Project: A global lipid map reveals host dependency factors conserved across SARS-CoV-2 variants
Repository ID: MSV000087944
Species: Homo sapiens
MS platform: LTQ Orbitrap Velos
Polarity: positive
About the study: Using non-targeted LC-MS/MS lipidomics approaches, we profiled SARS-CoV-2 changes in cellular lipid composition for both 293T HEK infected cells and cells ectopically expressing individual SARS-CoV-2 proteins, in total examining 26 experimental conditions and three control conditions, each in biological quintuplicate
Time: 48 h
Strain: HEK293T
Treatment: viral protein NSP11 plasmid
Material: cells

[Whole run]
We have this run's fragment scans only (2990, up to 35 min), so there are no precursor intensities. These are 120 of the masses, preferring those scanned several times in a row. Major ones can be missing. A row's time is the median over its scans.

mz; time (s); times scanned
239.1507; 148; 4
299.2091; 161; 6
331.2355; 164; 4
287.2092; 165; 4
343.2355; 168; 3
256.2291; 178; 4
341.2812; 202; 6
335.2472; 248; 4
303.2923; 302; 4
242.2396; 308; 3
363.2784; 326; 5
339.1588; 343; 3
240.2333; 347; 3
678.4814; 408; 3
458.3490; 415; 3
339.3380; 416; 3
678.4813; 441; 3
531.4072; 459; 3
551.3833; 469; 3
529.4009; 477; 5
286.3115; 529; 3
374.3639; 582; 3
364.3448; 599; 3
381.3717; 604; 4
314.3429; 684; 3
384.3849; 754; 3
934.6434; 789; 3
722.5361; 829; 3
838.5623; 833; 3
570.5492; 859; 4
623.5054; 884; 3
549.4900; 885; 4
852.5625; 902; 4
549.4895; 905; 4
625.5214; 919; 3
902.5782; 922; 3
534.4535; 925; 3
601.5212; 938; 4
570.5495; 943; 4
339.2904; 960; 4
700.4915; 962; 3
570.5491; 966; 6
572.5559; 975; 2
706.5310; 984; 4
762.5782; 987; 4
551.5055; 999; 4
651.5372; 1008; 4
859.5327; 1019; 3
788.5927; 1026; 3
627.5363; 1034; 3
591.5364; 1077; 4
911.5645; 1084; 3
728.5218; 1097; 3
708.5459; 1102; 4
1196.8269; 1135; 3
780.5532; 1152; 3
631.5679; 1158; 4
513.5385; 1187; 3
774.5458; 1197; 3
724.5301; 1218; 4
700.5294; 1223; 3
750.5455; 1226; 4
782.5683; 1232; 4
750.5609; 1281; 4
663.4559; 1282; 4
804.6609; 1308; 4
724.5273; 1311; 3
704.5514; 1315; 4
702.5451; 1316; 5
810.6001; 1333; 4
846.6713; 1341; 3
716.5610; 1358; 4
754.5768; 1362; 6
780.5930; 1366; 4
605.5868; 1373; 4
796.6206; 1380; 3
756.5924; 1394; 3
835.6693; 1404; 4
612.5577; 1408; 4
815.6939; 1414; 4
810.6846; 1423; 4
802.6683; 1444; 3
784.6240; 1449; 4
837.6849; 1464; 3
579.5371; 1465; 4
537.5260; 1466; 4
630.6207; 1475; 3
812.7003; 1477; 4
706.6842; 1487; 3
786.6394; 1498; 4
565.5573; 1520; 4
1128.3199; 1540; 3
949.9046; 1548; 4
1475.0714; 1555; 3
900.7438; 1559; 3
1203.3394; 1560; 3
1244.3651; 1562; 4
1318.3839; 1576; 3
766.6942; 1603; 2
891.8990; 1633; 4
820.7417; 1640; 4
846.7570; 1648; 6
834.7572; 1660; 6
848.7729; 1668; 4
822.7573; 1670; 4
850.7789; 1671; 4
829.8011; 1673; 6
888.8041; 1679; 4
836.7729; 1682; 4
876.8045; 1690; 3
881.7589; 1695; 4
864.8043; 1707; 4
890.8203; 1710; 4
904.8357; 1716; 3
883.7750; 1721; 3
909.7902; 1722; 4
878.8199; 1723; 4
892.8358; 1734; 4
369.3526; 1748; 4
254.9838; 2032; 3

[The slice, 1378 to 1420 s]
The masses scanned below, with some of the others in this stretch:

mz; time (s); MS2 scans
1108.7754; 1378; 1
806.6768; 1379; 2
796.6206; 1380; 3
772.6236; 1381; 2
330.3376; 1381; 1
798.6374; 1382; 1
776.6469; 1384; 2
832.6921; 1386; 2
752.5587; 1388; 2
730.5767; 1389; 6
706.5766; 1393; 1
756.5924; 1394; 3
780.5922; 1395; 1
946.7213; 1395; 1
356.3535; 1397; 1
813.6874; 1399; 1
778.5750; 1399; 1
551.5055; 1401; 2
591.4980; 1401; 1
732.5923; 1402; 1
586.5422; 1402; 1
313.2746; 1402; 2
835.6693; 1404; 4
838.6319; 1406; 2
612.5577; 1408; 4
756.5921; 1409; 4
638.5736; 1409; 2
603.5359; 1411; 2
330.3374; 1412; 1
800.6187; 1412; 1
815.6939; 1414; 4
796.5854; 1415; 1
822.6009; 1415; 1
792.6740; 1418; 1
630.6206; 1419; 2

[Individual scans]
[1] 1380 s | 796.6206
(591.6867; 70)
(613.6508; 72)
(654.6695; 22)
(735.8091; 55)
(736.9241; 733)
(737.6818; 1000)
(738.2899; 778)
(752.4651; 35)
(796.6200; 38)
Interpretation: Ion formula probably C44H88NNaO7P+. A better scan would help confirm this. Much of the strong signal is not assigned to this ion.

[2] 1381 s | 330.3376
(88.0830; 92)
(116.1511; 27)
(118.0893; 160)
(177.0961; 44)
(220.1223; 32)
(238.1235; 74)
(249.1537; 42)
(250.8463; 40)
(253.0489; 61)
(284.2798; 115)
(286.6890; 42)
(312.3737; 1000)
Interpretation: Ion formula probably C20H44NO2+. Much of the strong signal is not assigned to this ion.

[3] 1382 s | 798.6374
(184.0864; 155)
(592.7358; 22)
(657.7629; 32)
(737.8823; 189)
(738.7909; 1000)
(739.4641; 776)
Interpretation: Ion formula probably C46H89NO7P+. A better scan would help confirm this. Much of the strong signal is not assigned to this ion.

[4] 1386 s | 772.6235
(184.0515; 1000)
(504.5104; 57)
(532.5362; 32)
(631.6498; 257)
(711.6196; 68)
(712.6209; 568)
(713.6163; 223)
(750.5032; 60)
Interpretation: Ion formula probably C44H87NO7P+. A better scan would help confirm this.

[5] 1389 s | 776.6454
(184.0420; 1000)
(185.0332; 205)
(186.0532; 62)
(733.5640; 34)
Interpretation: Ion formula probably C44H89NO7P+. The selected precursor is its M+2 isotope peak.

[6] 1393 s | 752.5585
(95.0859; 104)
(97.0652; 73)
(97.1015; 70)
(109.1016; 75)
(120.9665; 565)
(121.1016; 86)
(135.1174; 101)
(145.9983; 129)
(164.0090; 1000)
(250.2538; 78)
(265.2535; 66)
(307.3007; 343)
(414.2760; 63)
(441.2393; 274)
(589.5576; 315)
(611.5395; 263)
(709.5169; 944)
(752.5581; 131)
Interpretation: C41H80NNaO7P+; most likely C41H80NO7P as [M+Na]+. No structure assigned. Confidence 0.78. Likely class: Glycerophospholipids. A better scan would help confirm this.
Annotated peaks: m/z 95.0859 C7H11+; m/z 97.0652 C6H9O+; m/z 97.1015 C7H13+; m/z 109.1016 C8H13+; m/z 121.1016 C9H13+; m/z 135.1174 C10H15+; m/z 145.9983 C2H6NNaO3P+; m/z 164.0090 C2H8NNaO4P+; m/z 250.2538 C17H32N+; m/z 265.2535 C18H33O+; m/z 307.3007 C21H39O+; m/z 414.2760 C20H42NNaO4P+; m/z 441.2393 C21H39NaO6P+; m/z 589.5576 C39H73O3+ loss of C2H7NNaO4P; m/z 611.5395 C39H72NaO3+ loss of C2H8NO4P; m/z 709.5169 C39H75NaO7P+ loss of C2H5N; m/z 752.5581 C41H80NNaO7P+ precursor

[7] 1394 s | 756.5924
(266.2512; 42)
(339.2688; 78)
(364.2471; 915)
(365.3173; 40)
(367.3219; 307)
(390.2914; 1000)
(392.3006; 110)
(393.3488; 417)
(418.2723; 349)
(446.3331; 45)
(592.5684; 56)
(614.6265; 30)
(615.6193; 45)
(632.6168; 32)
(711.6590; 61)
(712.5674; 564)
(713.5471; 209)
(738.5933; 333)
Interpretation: C43H83NO7P+; most likely C43H82NO7P as [M+H]+. No structure assigned. Confidence 0.77. Likely class: Glycerophospholipids.
Annotated peaks: m/z 339.2688 C24H35O+; m/z 367.3219 C23H43O3+; m/z 418.2723 C21H41NO5P+; m/z 592.5684 C38H74NO3+ loss of C5H9O4P; m/z 712.5674 C41H79NO6P+ loss of C2H4O

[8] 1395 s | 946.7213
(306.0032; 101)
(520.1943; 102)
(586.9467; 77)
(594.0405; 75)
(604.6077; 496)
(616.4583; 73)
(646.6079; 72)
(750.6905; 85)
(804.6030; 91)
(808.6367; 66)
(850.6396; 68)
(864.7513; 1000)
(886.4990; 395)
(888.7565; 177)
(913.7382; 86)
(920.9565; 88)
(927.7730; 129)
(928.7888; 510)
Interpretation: Ion formula probably C52H100NO13+. Much of the strong signal is not assigned to this ion.

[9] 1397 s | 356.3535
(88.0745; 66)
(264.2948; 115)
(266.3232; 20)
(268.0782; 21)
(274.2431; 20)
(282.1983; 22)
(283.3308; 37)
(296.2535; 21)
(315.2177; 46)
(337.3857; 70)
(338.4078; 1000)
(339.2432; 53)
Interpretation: The ion is C22H46NO2+. Much of the strong signal is not assigned to this ion.

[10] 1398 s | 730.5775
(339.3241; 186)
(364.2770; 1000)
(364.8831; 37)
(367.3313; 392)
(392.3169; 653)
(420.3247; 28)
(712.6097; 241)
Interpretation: Comes out with scan 6, and together they fit one molecule, C41H80NO7P, as [M+Na]+ there and [M+H]+ here. The ion is then C41H81NO7P+.
Annotated peaks: m/z 392.3169 C24H42NO3+

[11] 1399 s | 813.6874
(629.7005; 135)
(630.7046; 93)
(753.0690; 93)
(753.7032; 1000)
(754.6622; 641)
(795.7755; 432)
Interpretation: Likely the lipid SM 42:2;O2 (C47H93N2O6P, [M+H]+). A better scan would help confirm this. Confidence 0.76.

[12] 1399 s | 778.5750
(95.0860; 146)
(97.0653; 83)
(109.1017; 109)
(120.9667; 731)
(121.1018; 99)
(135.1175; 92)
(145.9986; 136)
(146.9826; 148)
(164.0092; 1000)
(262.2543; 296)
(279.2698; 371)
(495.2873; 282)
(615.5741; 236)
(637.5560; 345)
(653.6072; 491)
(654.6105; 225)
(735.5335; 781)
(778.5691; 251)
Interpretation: C43H82NNaO7P+; most likely C43H82NO7P as [M+Na]+. No structure assigned. Confidence 0.78. Likely class: Glycerophospholipids.
Annotated peaks: m/z 95.0860 C7H11+; m/z 97.0653 C6H9O+; m/z 109.1017 C8H13+; m/z 121.1018 C9H13+; m/z 135.1175 C10H15+; m/z 145.9986 C2H6NNaO3P+; m/z 146.9826 C2H5NaO4P+; m/z 164.0092 C2H8NNaO4P+; m/z 262.2543 C18H32N+; m/z 279.2698 C19H35O+; m/z 495.2873 C25H45NaO6P+; m/z 615.5741 C41H75O3+ loss of C2H7NNaO4P; m/z 735.5335 C41H77NaO7P+ loss of C2H5N; m/z 778.5691 C43H82NNaO7P+ precursor

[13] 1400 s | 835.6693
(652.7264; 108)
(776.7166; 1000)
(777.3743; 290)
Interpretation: Ion formula probably C47H93N2NaO6P+. A better scan would help confirm this. Much of the strong signal is not assigned to this ion.

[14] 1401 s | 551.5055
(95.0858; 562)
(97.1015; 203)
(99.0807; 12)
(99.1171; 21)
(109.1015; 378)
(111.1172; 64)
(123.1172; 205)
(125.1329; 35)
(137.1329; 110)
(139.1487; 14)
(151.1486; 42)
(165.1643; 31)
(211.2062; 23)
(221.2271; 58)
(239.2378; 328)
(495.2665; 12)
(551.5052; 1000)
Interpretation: The ion is C35H67O4+. Confidence 1.00. Likely class: Glycerolipids.
Annotated peaks: m/z 95.0858 C7H11+; m/z 97.1015 C7H13+; m/z 109.1015 C8H13+; m/z 111.1172 C8H15+; m/z 123.1172 C9H15+; m/z 125.1329 C9H17+; m/z 137.1329 C10H17+; m/z 151.1486 C11H19+; m/z 165.1643 C12H21+; m/z 211.2062 C14H27O+; m/z 221.2271 C16H29+; m/z 239.2378 C16H31O+; m/z 551.5052 C35H67O4+ precursor

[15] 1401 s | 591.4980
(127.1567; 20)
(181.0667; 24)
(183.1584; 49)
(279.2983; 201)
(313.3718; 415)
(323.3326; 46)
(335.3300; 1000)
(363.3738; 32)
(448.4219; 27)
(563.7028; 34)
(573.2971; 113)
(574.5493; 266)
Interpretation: Ion formula probably C35H68NaO5+. Another ion of the same compound would help confirm this. Confidence 0.69.
Annotated peaks: m/z 323.3326 C22H43O+; m/z 335.3300 C21H44NaO+

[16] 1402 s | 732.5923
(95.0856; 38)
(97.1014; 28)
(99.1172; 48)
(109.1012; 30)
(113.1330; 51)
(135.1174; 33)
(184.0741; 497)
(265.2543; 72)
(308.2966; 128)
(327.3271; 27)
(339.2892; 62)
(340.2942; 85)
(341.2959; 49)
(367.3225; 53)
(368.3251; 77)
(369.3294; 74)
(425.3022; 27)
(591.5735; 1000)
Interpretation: Ion formula probably C41H83NO7P+. Confidence 0.81. Likely class: Glycerophospholipids.
Annotated peaks: m/z 99.1172 C7H15+; m/z 113.1330 C8H17+; m/z 184.0741 C5H15NO4P+; m/z 265.2543 C18H33O+; m/z 308.2966 C20H38NO+; m/z 367.3225 C23H43O3+; m/z 591.5735 C39H75O3+ loss of C2H8NO4P

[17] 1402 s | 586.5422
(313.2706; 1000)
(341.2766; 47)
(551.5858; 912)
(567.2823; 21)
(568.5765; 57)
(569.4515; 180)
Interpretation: The ion is C35H72NO5+. A better scan would help confirm this. Much of the strong signal is not assigned to this ion.

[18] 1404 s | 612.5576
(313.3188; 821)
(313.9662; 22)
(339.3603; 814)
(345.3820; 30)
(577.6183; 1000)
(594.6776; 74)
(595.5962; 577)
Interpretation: The ion is C37H74NO5+. A better scan would help confirm this. Much of the strong signal is not assigned to this ion.

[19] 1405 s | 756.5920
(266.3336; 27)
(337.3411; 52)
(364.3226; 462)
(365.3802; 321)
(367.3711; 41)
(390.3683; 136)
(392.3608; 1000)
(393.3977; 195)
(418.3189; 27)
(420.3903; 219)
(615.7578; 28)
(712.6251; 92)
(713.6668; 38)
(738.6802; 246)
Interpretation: The ion is C43H83NO7P+. A better scan would help confirm this. Much of the strong signal is not assigned to this ion.

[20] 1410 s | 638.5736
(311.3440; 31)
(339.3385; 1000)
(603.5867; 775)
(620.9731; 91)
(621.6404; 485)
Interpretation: Likely inorganic or metal-containing ion. Confidence 0.80.

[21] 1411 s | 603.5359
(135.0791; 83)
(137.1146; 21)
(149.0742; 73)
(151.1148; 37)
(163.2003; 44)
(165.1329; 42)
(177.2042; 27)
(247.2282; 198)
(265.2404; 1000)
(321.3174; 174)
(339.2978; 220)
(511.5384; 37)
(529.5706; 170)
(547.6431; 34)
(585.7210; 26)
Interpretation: Ion formula probably C39H71O4+. Much of the strong signal is not assigned to this ion.

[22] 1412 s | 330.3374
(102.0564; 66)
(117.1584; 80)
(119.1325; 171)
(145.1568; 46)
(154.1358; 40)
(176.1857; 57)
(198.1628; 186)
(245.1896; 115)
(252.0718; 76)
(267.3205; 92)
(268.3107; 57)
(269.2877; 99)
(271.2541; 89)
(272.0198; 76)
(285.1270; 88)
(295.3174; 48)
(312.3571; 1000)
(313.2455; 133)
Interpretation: Ion formula probably C20H44NO2+. Much of the strong signal is not assigned to this ion.

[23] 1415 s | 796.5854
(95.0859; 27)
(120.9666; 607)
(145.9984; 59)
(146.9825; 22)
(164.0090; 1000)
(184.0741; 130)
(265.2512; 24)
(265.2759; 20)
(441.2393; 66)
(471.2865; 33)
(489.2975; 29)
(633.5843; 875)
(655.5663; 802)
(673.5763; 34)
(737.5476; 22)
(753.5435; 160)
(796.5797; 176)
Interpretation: Ion formula probably C43H84NNaO8P+. Confidence 0.71. Likely class: Glycerophospholipids.
Annotated peaks: m/z 145.9984 C2H6NNaO3P+; m/z 164.0090 C2H8NNaO4P+; m/z 441.2393 C21H39NaO6P+; m/z 633.5843 C41H77O4+ loss of C2H7NNaO4P; m/z 655.5663 C41H76NaO4+ loss of C2H8NO4P; m/z 753.5435 C41H79NaO8P+ loss of C2H5N; m/z 796.5797 C43H84NNaO8P+ precursor

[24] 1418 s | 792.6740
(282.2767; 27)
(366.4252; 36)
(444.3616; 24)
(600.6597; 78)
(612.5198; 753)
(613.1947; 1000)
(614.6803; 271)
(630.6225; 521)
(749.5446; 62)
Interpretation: Ion formula probably C48H90NO7+. A better scan would help confirm this.

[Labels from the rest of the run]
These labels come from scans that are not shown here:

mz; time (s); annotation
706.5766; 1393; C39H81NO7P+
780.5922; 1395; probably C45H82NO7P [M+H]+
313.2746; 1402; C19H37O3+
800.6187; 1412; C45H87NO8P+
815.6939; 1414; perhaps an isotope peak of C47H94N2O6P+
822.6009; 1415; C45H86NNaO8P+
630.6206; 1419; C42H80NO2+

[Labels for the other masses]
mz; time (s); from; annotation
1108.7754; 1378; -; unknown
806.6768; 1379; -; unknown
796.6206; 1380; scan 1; tentatively C44H88NNaO7P+ (the spectrum may be mixed)
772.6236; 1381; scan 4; tentatively C44H87NO7P+
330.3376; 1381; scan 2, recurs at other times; tentatively C20H44NO2+ (the spectrum may be mixed) (perhaps background, or a peak's tail)
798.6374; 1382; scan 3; tentatively C46H89NO7P+ (the spectrum may be mixed)
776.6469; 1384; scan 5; perhaps an isotope peak of C44H89NO7P+
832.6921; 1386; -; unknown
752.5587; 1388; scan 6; probably C41H80NO7P [M+Na]+
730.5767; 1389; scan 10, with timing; probably [M+H]+ of the molecule that gives 752.5587 (C41H80NO7P)
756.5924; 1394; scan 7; probably C43H82NO7P [M+H]+
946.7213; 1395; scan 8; tentatively C52H100NO13+ (the spectrum may be mixed)
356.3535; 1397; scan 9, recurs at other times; probably C22H46NO2+ (the spectrum may be mixed) (perhaps background, or a peak's tail)
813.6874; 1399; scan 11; likely SM 42:2;O2, C47H93N2O6P [M+H]+
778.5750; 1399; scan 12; probably C43H82NO7P [M+Na]+
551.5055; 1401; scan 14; C35H67O4+
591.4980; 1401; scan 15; tentatively C35H68NaO5+
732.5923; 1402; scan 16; tentatively C41H83NO7P+
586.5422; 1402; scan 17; probably C35H72NO5+ (the spectrum may be mixed)
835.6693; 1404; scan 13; tentatively C47H93N2NaO6P+ (the spectrum may be mixed)
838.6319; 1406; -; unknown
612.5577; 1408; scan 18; probably C37H74NO5+ (the spectrum may be mixed)
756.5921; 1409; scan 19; probably C43H83NO7P+ (the spectrum may be mixed)
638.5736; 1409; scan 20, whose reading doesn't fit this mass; unknown
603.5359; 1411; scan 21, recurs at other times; tentatively C39H71O4+ (the spectrum may be mixed) (perhaps background, or a peak's tail)
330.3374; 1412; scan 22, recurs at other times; tentatively C20H44NO2+ (the spectrum may be mixed) (perhaps background, or a peak's tail)
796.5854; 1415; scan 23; tentatively C43H84NNaO8P+
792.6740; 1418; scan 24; tentatively C48H90NO7+

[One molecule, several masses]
- At 1388 s, 2 masses probably come from one molecule, C41H80NO7P: 752.5587 [M+Na]+ and 730.5767 [M+H]+.